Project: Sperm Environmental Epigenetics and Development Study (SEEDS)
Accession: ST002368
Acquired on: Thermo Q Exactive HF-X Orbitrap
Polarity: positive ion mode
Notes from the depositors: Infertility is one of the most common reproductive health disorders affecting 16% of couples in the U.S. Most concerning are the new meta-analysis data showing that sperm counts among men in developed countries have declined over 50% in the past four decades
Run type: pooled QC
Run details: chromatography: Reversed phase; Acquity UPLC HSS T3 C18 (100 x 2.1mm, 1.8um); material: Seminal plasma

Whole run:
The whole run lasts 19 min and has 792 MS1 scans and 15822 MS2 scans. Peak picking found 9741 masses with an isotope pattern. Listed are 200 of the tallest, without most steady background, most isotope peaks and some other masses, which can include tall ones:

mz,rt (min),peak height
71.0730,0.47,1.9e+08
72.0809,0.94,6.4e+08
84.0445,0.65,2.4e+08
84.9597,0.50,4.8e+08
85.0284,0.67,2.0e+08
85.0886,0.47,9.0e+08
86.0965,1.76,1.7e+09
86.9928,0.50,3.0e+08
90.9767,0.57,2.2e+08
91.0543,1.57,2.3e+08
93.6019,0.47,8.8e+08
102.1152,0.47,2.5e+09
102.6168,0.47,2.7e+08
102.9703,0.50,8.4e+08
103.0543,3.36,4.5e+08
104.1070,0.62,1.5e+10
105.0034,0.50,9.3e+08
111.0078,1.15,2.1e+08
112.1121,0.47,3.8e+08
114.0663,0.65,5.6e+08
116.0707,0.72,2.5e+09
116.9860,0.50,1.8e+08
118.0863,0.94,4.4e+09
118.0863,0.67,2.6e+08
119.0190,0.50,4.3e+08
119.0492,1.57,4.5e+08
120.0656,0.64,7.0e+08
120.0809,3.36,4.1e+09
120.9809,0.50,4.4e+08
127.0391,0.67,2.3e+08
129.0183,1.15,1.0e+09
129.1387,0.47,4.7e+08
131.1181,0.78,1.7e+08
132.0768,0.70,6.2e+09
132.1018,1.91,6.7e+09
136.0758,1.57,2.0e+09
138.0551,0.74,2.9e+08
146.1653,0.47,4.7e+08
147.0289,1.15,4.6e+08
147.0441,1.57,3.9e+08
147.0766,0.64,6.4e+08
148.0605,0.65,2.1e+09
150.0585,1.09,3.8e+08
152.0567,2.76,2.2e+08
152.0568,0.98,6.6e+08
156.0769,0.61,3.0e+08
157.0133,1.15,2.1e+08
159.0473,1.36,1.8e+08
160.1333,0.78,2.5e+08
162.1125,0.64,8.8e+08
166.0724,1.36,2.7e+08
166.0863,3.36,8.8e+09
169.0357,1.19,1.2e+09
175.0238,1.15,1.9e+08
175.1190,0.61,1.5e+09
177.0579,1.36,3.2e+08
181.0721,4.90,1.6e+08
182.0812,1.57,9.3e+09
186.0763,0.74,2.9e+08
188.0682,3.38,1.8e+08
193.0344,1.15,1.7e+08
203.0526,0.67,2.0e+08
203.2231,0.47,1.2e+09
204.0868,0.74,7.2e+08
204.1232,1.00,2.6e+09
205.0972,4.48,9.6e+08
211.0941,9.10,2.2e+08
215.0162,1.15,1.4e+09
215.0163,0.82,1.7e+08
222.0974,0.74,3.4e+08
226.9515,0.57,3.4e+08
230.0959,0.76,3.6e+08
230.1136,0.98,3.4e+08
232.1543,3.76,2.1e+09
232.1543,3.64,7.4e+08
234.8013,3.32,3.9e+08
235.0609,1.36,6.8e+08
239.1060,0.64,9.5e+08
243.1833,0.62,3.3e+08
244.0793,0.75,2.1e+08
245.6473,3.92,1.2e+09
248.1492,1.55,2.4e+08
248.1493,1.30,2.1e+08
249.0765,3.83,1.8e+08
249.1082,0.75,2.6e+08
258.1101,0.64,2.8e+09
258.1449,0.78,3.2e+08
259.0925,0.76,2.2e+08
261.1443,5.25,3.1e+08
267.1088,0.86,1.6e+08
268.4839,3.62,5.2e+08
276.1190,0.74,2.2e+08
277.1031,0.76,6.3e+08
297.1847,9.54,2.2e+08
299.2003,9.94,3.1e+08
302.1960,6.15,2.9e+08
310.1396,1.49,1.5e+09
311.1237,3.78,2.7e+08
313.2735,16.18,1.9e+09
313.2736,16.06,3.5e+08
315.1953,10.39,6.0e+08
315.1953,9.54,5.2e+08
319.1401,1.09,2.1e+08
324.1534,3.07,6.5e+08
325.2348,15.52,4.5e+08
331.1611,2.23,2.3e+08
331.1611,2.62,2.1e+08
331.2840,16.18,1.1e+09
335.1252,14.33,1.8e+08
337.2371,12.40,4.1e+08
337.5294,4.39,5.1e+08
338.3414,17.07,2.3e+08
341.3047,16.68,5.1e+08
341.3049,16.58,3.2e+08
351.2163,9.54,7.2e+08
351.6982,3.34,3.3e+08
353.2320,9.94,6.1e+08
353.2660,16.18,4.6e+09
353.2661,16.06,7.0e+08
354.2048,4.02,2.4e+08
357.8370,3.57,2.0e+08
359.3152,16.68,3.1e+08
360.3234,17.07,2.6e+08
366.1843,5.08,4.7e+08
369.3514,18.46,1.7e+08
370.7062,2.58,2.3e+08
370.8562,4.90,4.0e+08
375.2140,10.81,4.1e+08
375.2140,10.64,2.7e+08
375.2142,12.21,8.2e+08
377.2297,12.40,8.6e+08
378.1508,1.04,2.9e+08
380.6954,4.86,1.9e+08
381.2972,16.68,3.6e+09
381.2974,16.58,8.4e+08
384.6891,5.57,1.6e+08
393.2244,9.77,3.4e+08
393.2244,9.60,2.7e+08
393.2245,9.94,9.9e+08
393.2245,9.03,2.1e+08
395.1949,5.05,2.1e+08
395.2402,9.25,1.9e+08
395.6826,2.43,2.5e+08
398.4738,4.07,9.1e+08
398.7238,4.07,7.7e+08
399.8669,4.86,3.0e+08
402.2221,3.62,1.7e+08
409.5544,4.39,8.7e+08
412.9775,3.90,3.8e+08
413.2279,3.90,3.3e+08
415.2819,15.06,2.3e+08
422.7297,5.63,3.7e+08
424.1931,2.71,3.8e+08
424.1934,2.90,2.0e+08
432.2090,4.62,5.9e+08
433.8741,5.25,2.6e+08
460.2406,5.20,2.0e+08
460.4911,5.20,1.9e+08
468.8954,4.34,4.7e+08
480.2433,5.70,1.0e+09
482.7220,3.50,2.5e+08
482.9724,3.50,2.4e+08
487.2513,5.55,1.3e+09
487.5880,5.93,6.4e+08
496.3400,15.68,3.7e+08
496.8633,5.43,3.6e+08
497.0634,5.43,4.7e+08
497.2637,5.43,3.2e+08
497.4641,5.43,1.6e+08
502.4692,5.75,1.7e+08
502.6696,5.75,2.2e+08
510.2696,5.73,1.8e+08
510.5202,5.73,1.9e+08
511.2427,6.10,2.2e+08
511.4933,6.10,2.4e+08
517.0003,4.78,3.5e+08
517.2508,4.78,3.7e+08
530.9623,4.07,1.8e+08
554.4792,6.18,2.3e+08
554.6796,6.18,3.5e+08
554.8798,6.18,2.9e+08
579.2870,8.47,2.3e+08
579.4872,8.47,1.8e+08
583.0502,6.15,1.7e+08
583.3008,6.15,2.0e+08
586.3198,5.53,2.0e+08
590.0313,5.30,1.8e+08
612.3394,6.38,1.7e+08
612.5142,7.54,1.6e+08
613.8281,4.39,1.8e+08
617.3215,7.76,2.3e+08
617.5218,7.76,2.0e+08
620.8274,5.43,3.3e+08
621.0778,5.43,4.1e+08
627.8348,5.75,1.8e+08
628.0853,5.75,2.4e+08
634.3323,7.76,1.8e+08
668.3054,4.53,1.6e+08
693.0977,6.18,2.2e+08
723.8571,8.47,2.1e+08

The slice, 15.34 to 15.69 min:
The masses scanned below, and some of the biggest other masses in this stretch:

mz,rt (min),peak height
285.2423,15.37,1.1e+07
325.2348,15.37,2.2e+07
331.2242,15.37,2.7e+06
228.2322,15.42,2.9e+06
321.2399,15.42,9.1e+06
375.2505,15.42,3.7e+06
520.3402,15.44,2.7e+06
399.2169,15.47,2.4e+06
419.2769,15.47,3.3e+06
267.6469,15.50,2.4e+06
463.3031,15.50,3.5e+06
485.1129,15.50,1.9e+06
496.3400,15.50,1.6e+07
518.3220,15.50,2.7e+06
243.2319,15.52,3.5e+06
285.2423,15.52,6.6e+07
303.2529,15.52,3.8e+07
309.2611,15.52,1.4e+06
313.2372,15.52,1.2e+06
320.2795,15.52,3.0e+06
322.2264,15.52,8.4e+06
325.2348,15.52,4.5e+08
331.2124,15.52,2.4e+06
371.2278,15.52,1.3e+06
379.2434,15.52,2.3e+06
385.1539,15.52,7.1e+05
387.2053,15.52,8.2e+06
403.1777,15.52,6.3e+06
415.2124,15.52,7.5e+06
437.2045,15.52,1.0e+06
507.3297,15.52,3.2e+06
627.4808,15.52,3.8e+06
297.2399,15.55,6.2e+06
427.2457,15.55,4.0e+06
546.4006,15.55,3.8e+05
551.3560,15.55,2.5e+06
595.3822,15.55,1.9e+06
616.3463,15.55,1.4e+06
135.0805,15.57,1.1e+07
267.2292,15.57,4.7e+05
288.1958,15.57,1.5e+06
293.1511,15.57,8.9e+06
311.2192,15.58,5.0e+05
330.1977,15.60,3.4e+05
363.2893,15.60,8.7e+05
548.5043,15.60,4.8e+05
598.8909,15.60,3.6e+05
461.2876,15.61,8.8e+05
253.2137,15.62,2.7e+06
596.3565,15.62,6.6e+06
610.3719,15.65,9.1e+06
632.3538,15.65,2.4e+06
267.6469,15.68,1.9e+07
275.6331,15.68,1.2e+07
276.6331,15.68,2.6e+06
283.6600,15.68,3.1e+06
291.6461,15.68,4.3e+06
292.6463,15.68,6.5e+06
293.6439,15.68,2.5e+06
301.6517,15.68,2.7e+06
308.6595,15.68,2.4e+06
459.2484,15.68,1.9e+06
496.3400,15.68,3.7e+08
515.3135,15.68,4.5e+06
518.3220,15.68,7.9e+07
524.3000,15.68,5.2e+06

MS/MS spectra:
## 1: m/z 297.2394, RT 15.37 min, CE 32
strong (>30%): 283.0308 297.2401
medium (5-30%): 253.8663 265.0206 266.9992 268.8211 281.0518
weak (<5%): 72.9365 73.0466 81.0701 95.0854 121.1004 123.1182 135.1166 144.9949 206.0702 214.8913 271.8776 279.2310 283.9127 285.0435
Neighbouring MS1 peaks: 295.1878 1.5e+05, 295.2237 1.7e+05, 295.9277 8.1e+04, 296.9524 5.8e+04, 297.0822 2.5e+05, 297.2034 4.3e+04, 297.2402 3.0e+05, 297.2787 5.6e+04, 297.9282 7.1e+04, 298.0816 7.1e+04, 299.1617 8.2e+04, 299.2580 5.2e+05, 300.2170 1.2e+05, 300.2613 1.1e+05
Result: Likely siloxane background ion. This scan alone may not settle the call. (p = 0.93) The spectrum may be mixed.

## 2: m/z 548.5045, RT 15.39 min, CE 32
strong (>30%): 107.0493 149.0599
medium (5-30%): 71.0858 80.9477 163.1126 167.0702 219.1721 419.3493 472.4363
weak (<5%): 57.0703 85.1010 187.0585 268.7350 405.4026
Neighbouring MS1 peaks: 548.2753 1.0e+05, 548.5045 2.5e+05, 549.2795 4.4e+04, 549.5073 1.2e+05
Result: Likely Irganox 1076, CCCCCCCCCCCCCCCCCCOC(=O)CCc1cc(C(C)(C)C)c(O)c(C(C)(C)C)c1 or a close isomer (C35H62O3, [M+NH4]+). (p = 0.82). Likely class: Fatty Acyls.
Fragment ions:
  m/z 57.0703 C4H9+
  m/z 71.0858 C5H11+
  m/z 85.1010 C6H13+
  m/z 107.0493 C7H7O+
  m/z 149.0599 C9H9O2+
  m/z 163.1126 C11H15O+
  m/z 167.0702 C9H11O3+

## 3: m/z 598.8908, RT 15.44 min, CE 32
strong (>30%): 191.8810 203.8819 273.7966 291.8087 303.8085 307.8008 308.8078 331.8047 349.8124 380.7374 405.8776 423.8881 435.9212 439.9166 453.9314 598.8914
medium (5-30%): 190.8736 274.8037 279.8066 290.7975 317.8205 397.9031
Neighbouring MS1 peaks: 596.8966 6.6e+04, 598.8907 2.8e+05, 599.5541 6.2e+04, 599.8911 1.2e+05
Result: Likely inorganic or metal-containing ion. (p = 0.80)

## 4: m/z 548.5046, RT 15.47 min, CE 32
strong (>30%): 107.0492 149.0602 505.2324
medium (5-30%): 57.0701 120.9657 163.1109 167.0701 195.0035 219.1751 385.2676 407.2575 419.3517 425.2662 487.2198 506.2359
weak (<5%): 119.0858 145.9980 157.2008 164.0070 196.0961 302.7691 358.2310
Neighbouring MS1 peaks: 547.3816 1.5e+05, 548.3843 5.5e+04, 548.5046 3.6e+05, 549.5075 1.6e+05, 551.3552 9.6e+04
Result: Ion formula C35H66NO3+; adduct and structure open. (p = 0.97). Likely class: Fatty Acyls. This scan alone may not settle the call.
Fragment ions:
  m/z 57.0701 C4H9+
  m/z 107.0492 C7H7O+
  m/z 119.0858 C9H11+
  m/z 149.0602 C9H9O2+
  m/z 163.1109 C11H15O+
  m/z 167.0701 C9H11O3+
  m/z 196.0961 C10H14NO3+
  m/z 219.1751 C15H23O+
  m/z 419.3517 C27H47O3+

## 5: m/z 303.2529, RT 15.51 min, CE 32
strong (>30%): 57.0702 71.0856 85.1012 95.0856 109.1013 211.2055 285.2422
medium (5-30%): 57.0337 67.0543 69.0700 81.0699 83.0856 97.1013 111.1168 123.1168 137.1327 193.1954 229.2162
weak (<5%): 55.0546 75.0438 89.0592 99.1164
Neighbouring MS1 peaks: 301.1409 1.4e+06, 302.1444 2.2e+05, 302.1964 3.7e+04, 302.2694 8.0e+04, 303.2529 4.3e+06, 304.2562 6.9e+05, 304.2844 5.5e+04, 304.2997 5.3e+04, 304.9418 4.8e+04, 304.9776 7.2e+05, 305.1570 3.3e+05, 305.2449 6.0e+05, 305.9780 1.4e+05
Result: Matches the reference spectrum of MG 14:0: C17H34O4, ion [M+H]+. Branching and the place of the chain on the backbone are not determined. Compound class: monoacylglycerol.
Fragment ions:
  m/z 55.0546 C4H7+
  m/z 57.0337 C3H5O+
  m/z 57.0702 C4H9+
  m/z 67.0543 C5H7+
  m/z 69.0700 C5H9+
  m/z 71.0856 C5H11+
  m/z 75.0438 C3H7O2+
  m/z 81.0699 C6H9+
  m/z 83.0856 C6H11+
  m/z 85.1012 C6H13+
  m/z 95.0856 C7H11+
  m/z 97.1013 C7H13+
  m/z 99.1164 C7H15+
  m/z 109.1013 C8H13+
  m/z 111.1168 C8H15+
  m/z 123.1168 C9H15+
  m/z 137.1327 C10H17+
  m/z 193.1954 C14H25+
  m/z 211.2055 C14H27O+
  m/z 229.2162 C14H29O2+
  m/z 285.2422 C17H33O3+

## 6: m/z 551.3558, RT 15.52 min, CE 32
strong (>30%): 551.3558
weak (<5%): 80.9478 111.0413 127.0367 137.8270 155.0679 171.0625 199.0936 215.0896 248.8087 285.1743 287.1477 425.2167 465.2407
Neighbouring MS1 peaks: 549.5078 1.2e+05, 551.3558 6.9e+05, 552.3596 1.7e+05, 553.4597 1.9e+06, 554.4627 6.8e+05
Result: Likely formula C29H52O8 ([M+Na]+, ion C29H52NaO8+). (p = 0.97). Likely class: Benzene and substituted derivatives.
Fragment ions:
  m/z 111.0413 C4H8NaO2+
  m/z 127.0367 C4H8NaO3+
  m/z 155.0679 C6H12NaO3+
  m/z 171.0625 C6H12NaO4+
  m/z 199.0936 C8H16NaO4+
  m/z 215.0896 C8H16NaO5+
  m/z 287.1477 C12H24NaO6+
  m/z 551.3558 C29H52NaO8+ precursor
Candidates for C29H52O8 [M+Na]+, with the chance of each:
  CCCCCCC(C)(C)c1ccc(OCCOCCOCCOCCOCCOCCOCCO)cc1, p=0.48
  CCC(C)(C)CC(C)(C)c1ccc(OCCOCCOCCOCCOCCOCCOCCO)cc1 (in silico), p=0.03
  none of these, p=0.49

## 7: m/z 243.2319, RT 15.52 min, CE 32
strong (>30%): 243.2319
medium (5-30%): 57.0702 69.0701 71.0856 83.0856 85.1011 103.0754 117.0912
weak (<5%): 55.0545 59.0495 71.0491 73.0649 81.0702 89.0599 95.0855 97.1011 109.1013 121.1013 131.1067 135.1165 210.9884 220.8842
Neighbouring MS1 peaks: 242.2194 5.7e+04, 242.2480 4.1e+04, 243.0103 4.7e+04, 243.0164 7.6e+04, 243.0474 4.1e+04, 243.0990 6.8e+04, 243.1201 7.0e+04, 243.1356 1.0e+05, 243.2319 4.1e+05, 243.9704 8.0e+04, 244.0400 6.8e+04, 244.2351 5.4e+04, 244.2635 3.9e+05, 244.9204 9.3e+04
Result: Likely formula C15H30O2 ([M+H]+, ion C15H31O2+). (p = 0.97) Likely class: Fatty Acyls. The spectrum may be mixed.
Fragment ions:
  m/z 55.0545 C4H7+
  m/z 57.0702 C4H9+
  m/z 59.0495 C3H7O+
  m/z 69.0701 C5H9+
  m/z 71.0491 C4H7O+
  m/z 71.0856 C5H11+
  m/z 73.0649 C4H9O+
  m/z 81.0702 C6H9+
  m/z 83.0856 C6H11+
  m/z 85.1011 C6H13+
  m/z 95.0855 C7H11+
  m/z 97.1011 C7H13+
  m/z 103.0754 C5H11O2+
  m/z 109.1013 C8H13+
  m/z 117.0912 C6H13O2+
  m/z 121.1013 C9H13+
  m/z 131.1067 C7H15O2+
  m/z 243.2319 C15H31O2+ precursor
Candidates for C15H30O2 [M+H]+, with the chance of each:
  Pentadecanoic acid, CCCCCCCCCCCCCCC(=O)O, p=0.12
  Methyl tetradecanoate, CCCCCCCCCCCCCC(=O)OC, p=0.04
  none of these, p=0.84

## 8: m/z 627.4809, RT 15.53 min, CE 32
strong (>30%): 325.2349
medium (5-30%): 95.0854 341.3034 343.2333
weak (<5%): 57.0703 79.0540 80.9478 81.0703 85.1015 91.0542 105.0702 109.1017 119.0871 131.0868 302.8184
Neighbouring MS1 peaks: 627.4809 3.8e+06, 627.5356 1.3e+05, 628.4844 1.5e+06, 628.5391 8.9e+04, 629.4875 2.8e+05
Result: Appears at about the same time as scan 5, and the two masses fit one molecule, C17H34O4, as [M+H]+ there and [2M+Na]+ here. Probably MG 14:0, C17H34O4, as [2M+Na]+. Another ion of the same compound would help confirm this. (p = 0.77).
Fragment ions:
  m/z 95.0854 C7H11+
  m/z 325.2349 C17H34NaO4+

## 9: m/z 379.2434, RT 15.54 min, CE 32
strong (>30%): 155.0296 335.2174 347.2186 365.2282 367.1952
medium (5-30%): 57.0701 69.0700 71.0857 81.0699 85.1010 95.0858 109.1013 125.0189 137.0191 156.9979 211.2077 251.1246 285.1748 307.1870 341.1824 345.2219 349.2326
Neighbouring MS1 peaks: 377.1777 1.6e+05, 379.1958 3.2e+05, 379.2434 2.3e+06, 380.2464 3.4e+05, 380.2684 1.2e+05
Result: Neutral losses: CH4O to 347.2186. Fragments with one fitting formula: 109.1013 C8H13+, 95.0858 C7H11+, 85.1010 C6H13+, 81.0699 C6H9+, 71.0857 C5H11+, 69.0700 C5H9+, 57.0701 C4H9+.

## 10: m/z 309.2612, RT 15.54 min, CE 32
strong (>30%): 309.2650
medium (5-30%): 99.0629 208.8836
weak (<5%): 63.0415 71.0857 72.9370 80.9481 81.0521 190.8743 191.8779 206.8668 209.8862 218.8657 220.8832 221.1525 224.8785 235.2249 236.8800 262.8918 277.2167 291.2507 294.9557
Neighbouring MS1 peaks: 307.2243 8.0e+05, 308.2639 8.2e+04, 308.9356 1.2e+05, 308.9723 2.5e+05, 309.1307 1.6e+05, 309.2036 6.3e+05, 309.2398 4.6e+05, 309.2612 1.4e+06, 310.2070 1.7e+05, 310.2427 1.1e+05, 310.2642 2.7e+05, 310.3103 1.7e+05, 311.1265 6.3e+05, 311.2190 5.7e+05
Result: Fragments with one fitting formula: 71.0857 C5H11+. The spectrum may be mixed.

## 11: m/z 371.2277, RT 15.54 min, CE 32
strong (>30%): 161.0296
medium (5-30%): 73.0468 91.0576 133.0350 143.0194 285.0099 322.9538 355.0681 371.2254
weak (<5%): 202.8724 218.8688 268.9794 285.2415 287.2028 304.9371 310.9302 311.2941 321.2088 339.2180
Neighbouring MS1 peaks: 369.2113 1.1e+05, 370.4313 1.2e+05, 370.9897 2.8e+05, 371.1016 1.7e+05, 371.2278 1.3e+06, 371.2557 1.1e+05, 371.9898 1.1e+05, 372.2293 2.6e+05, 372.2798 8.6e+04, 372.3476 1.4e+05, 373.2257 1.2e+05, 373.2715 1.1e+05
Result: Ion formula probably C16H35O9+. The call may need more than this one scan.

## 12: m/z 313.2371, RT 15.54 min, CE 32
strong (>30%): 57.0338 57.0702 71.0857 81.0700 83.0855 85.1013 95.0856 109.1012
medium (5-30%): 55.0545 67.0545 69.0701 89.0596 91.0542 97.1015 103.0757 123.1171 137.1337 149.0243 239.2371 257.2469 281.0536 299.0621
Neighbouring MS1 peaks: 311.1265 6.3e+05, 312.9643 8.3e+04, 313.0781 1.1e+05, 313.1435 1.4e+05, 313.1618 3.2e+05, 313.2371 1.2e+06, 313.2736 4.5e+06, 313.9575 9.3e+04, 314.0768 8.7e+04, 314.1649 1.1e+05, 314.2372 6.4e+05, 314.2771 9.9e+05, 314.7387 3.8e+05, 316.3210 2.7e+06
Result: Ion formula C18H33O4+; adduct and structure open. (p = 0.95).
Fragment ions:
  m/z 55.0545 C4H7+
  m/z 57.0338 C3H5O+
  m/z 57.0702 C4H9+
  m/z 67.0545 C5H7+
  m/z 69.0701 C5H9+
  m/z 71.0857 C5H11+
  m/z 81.0700 C6H9+
  m/z 83.0855 C6H11+
  m/z 85.1013 C6H13+
  m/z 91.0542 C7H7+
  m/z 95.0856 C7H11+
  m/z 97.1015 C7H13+
  m/z 103.0757 C5H11O2+
  m/z 109.1012 C8H13+
  m/z 123.1171 C9H15+
  m/z 239.2371 C16H31O+
  m/z 257.2469 C16H33O2+

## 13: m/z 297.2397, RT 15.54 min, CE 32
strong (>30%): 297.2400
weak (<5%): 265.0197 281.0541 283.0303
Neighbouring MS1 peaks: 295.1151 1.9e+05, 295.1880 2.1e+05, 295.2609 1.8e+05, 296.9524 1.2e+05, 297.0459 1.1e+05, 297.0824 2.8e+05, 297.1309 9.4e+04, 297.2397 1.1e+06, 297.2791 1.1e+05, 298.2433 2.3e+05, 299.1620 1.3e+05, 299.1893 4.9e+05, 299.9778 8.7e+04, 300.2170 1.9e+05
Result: Likely siloxane background ion. This scan alone may not settle the call. (p = 0.93)

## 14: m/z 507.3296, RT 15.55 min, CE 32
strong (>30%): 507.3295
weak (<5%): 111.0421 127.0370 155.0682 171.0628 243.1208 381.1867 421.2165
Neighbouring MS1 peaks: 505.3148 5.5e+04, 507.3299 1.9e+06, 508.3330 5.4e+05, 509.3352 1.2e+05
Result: Likely formula C27H48O7 ([M+Na]+, ion C27H48NaO7+). (p = 0.96). Likely class: Benzene and substituted derivatives.
Fragment ions:
  m/z 111.0421 C4H8NaO2+
  m/z 127.0370 C4H8NaO3+
  m/z 155.0682 C6H12NaO3+
  m/z 171.0628 C6H12NaO4+
  m/z 243.1208 C10H20NaO5+
  m/z 507.3295 C27H48NaO7+ precursor
Candidates for C27H48O7 [M+Na]+, with the chance of each:
  CCCCCCC(C)(C)c1ccc(OCCOCCOCCOCCOCCOCCO)cc1, p=0.48
  CCC(C)(C)CC(C)(C)c1ccc(OCCOCCOCCOCCOCCOCCO)cc1 (in silico), p=0.03
  none of these, p=0.49

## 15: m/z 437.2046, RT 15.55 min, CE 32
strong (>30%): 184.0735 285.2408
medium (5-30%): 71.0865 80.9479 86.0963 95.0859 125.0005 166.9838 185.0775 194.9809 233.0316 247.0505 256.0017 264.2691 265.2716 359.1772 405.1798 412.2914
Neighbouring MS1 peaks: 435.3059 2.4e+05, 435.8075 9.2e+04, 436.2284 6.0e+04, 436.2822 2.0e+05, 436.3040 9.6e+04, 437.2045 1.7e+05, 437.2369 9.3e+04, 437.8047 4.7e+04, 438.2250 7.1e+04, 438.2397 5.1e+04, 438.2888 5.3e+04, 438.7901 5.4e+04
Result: Neutral losses: CH4O to 405.1798. Fragments with one fitting formula: 95.0859 C7H11+, 86.0963 C5H12N+.

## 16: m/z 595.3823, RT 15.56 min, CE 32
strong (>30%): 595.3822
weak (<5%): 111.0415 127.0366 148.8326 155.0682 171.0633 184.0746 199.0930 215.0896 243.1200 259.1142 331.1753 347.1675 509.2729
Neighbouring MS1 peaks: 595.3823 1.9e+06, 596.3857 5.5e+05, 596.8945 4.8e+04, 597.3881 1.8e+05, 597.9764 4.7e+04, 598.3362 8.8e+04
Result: Likely formula C31H56O9 ([M+Na]+, ion C31H56NaO9+). (p = 0.96). Likely class: Benzene and substituted derivatives.
Fragment ions:
  m/z 111.0415 C4H8NaO2+
  m/z 127.0366 C4H8NaO3+
  m/z 155.0682 C6H12NaO3+
  m/z 171.0633 C6H12NaO4+
  m/z 215.0896 C8H16NaO5+
  m/z 243.1200 C10H20NaO5+
  m/z 331.1753 C16H27O7+
  m/z 347.1675 C14H28NaO8+
  m/z 509.2729 C25H42NaO9+
  m/z 595.3822 C31H56NaO9+ precursor
Candidates for C31H56O9 [M+Na]+, with the chance of each:
  CCCCCCC(C)(C)c1ccc(OCCOCCOCCOCCOCCOCCOCCOCCO)cc1, p=0.34
  CCC(C)(C)CC(C)(C)c1ccc(OCCOCCOCCOCCOCCOCCOCCOCCO)cc1 (in silico), p=0.03
  none of these, p=0.63

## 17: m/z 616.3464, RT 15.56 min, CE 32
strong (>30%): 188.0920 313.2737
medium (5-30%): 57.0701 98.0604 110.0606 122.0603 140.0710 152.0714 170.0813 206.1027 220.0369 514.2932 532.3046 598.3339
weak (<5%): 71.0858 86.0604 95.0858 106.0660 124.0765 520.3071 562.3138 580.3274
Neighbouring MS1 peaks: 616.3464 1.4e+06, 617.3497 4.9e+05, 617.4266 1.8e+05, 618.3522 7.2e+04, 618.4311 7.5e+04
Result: Likely formula C27H54NO12P ([M+H]+, ion C27H55NO12P+). (p = 0.93). Likely class: Glycerophospholipids.
Fragment ions:
  m/z 57.0701 C4H9+
  m/z 98.0604 C5H8NO+
  m/z 110.0606 C6H8NO+
  m/z 122.0603 C7H8NO+
  m/z 140.0710 C7H10NO2+
  m/z 152.0714 C8H10NO2+
  m/z 170.0813 C8H12NO3+
  m/z 188.0920 C8H14NO4+
  m/z 206.1027 C8H16NO5+
  m/z 220.0369 C7H11NO5P+
  m/z 313.2737 C19H37O3+
  m/z 514.2932 C26H45NO7P+
  m/z 532.3046 C26H47NO8P+
  m/z 598.3339 C27H53NO11P+
Candidates for C27H54NO12P [M+H]+, with the chance of each:
  CCCCCCCCCCCCCCCC(=O)OCC(O)COP(=O)(O)OCCNCC1(O)OCC(O)C(O)C1O, p=0.24
  CCCCCCCCCCCCCCCC(=O)OC(CO)COP(=O)(O)OCCNCC1(O)OCC(O)C(O)C1O, p=0.09
  none of these, p=0.67

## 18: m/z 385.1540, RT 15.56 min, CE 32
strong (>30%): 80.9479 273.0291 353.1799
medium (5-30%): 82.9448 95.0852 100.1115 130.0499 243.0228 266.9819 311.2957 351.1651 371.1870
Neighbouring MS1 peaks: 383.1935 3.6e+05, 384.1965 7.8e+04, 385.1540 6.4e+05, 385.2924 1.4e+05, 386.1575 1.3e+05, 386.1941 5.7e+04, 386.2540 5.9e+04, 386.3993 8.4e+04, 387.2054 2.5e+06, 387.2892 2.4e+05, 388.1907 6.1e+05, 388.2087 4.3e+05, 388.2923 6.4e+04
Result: [M+Na]+ of C20H27O4P, probably 2-Ethylhexyl diphenyl phosphate, CCCCC(CC)COP(=O)(Oc1ccccc1)Oc1ccccc1.

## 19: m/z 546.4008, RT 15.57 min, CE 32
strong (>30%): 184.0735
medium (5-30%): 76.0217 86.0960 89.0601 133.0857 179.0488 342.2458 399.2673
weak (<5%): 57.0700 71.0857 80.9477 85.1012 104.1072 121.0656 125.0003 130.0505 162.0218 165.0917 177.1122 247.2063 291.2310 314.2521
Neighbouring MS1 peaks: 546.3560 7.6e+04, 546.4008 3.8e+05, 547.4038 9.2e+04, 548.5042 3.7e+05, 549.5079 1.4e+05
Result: Comes out with scan 6, and the two masses fit one molecule, C29H52O8, as [M+Na]+ there and [M+NH4]+ here. Without that clue: Fragments with one fitting formula: 133.0857 C6H13O3+, 89.0601 C4H9O2+, 86.0960 C5H12N+.

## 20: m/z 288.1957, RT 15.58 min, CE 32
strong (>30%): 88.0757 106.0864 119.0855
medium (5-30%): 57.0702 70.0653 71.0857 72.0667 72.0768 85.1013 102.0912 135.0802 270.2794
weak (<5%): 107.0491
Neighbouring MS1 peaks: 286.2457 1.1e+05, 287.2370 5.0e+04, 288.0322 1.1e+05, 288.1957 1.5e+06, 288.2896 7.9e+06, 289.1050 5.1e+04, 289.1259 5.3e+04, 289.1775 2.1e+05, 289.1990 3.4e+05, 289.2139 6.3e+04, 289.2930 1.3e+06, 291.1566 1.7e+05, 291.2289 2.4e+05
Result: Ion formula C18H26NO2+; adduct and structure open. (p = 1.00).
Fragment ions:
  m/z 57.0702 C4H9+
  m/z 71.0857 C5H11+
  m/z 85.1013 C6H13+
  m/z 107.0491 C7H7O+
  m/z 119.0855 C9H11+
  m/z 135.0802 C9H11O+

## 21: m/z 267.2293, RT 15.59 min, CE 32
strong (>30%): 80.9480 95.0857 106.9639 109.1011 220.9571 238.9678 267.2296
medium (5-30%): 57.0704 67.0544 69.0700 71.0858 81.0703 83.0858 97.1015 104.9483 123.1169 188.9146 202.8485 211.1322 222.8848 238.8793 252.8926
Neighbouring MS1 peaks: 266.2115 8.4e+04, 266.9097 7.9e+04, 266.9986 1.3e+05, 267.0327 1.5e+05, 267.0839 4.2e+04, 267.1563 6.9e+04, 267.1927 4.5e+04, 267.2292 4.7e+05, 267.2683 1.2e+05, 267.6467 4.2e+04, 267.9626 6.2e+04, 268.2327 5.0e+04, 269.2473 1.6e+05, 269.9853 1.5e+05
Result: Fragments with one fitting formula: 71.0858 C5H11+, 67.0544 C5H7+, 57.0704 C4H9+. The spectrum may be mixed.

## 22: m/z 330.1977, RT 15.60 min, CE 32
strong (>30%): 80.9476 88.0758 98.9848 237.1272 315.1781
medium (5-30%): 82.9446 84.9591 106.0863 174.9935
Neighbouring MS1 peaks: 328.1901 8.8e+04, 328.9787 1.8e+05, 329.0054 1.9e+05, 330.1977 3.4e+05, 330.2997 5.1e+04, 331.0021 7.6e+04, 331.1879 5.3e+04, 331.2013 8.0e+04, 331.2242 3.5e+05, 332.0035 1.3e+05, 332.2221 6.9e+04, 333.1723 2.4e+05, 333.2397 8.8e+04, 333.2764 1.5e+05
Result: Fragments with one fitting formula: 106.0863 C4H12NO2+, 88.0758 C4H10NO+.

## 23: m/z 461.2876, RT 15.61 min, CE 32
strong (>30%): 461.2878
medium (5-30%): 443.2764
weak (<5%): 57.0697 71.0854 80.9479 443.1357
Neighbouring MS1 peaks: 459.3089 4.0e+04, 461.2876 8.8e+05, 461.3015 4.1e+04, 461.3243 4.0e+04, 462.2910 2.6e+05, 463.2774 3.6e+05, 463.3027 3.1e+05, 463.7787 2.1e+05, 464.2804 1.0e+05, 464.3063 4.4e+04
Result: Ion formula probably C25H42NaO6+. (p = 0.81).
Fragment ions:
  m/z 71.0854 C5H11+
  m/z 443.2764 C25H40NaO5+
  m/z 461.2878 C25H42NaO6+ precursor

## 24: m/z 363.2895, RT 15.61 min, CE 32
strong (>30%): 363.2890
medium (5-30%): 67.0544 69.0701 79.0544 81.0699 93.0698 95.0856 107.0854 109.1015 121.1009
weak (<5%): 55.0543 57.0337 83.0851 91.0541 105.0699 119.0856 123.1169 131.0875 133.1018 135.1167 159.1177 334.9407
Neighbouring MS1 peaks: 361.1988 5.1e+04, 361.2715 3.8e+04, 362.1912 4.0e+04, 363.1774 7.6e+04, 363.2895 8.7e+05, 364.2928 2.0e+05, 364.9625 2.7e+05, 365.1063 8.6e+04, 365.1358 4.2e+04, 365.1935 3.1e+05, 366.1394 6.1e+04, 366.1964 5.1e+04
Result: Ion formula C23H39O3+; adduct and structure open. May be an in-source fragment. (p = 1.00).
Fragment ions:
  m/z 55.0543 C4H7+
  m/z 57.0337 C3H5O+
  m/z 67.0544 C5H7+
  m/z 69.0701 C5H9+
  m/z 79.0544 C6H7+
  m/z 81.0699 C6H9+
  m/z 83.0851 C6H11+
  m/z 91.0541 C7H7+
  m/z 93.0698 C7H9+
  m/z 95.0856 C7H11+
  m/z 105.0699 C8H9+
  m/z 107.0854 C8H11+
  m/z 109.1015 C8H13+
  m/z 119.0856 C9H11+
  m/z 121.1009 C9H13+
  m/z 123.1169 C9H15+
  m/z 133.1018 C10H13+
  m/z 135.1167 C10H15+
  m/z 159.1177 C12H15+
  m/z 363.2890 C23H39O3+ precursor

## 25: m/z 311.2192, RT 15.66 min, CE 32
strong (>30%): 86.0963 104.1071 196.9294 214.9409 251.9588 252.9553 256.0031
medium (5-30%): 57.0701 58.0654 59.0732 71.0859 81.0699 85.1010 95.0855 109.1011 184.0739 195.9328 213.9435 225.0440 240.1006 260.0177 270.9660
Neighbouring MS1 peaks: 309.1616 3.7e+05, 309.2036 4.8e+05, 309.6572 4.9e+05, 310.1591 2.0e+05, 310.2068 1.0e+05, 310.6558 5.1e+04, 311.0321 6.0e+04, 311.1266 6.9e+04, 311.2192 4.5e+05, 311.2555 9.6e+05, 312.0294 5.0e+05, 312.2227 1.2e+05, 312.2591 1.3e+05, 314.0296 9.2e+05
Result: Fragments with one fitting formula: 109.1011 C8H13+, 104.1071 C5H14NO+, 95.0855 C7H11+, 86.0963 C5H12N+, 85.1010 C6H13+, 81.0699 C6H9+, 71.0859 C5H11+, 58.0654 C3H8N+, 57.0701 C4H9+. The spectrum may be mixed.

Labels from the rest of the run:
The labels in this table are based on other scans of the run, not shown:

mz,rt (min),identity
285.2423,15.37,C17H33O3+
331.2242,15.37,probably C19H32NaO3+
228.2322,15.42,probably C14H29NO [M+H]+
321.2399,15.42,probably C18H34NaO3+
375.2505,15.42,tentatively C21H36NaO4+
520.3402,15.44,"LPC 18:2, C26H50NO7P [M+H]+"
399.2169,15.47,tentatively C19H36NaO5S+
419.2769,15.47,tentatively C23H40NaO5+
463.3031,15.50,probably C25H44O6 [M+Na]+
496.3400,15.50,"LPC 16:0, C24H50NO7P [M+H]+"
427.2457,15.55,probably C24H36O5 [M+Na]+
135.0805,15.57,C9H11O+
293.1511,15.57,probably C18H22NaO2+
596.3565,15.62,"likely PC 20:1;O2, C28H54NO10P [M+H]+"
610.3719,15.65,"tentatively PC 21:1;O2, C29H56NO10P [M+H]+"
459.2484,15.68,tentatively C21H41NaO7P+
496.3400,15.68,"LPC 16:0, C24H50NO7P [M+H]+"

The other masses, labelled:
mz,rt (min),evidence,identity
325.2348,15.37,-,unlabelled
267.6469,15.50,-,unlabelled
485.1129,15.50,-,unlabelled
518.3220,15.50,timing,probably [M+Na]+ of the molecule that gives 496.3400 (LPC 16:0)
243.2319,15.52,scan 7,probably C15H30O2 [M+H]+ (the spectrum may be mixed)
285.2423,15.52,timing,probably [M+H-H2O]+ of the molecule that gives 303.2529 (putatively MG 14:0)
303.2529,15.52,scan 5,"putatively MG 14:0, C17H34O4 [M+H]+"
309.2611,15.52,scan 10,unlabelled
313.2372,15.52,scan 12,C18H33O4+
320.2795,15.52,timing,probably [M+NH4]+ of the molecule that gives 303.2529 (putatively MG 14:0)
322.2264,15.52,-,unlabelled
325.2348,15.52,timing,probably [M+Na]+ of the molecule that gives 303.2529 (putatively MG 14:0)
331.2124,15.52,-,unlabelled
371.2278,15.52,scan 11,tentatively C16H35O9+
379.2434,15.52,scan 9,unlabelled
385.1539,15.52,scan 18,"likely 2-Ethylhexyl diphenyl phosphate, C20H27O4P [M+Na]+, usually a lab contaminant"
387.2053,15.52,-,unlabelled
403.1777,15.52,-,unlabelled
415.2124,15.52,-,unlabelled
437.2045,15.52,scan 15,unlabelled
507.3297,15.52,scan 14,probably C27H48O7 [M+Na]+
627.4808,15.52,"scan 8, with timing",probably [2M+Na]+ of the molecule that gives 303.2529 (putatively MG 14:0)
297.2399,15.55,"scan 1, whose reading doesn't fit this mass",unlabelled
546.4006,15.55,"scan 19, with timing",probably [M+NH4]+ of the molecule that gives 551.3560 (C29H52O8)
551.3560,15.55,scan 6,probably C29H52O8 [M+Na]+
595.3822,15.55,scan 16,probably C31H56O9 [M+Na]+
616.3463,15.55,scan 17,probably C27H54NO12P [M+H]+
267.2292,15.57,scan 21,unlabelled
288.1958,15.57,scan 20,C18H26NO2+
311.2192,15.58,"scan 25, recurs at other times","unlabelled (perhaps background, or a peak's tail)"
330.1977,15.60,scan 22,unlabelled
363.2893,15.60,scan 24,C23H39O3+
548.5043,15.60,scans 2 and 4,"likely Irganox 1076 or an isomer, C35H62O3 [M+NH4]+, usually a lab contaminant"
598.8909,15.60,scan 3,probably an inorganic or metal-containing ion
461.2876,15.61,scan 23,tentatively C25H42NaO6+
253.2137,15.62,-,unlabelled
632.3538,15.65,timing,probably [M+Na]+ of the molecule that gives 610.3719 (tentatively PC 21:1;O2)
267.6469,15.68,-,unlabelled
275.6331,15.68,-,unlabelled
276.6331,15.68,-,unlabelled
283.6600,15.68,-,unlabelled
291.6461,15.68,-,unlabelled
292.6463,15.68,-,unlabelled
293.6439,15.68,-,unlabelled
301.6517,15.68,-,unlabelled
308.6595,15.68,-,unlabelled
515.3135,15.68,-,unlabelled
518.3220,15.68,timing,probably [M+Na]+ of the molecule that gives 496.3400 (LPC 16:0)
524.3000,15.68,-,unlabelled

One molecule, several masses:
- At 15.50 min, 2 masses probably come from one molecule, LPC 16:0 (C24H50NO7P): 496.3400 [M+H]+ and 518.3220 [M+Na]+.
- At 15.52 min, 5 masses probably come from one molecule, putatively MG 14:0 (C17H34O4): 303.2529 [M+H]+, 325.2348 [M+Na]+, 320.2795 [M+NH4]+, 285.2423 [M+H-H2O]+ and 627.4808 [2M+Na]+.
- At 15.55 min, 2 masses probably come from one molecule, C29H52O8: 551.3560 [M+Na]+ and 546.4006 [M+NH4]+.
- At 15.65 min, 2 masses probably come from one molecule, tentatively PC 21:1;O2 (C29H56NO10P): 610.3719 [M+H]+ and 632.3538 [M+Na]+.
- At 15.68 min, 2 masses probably come from one molecule, LPC 16:0 (C24H50NO7P): 496.3400 [M+H]+ and 518.3220 [M+Na]+.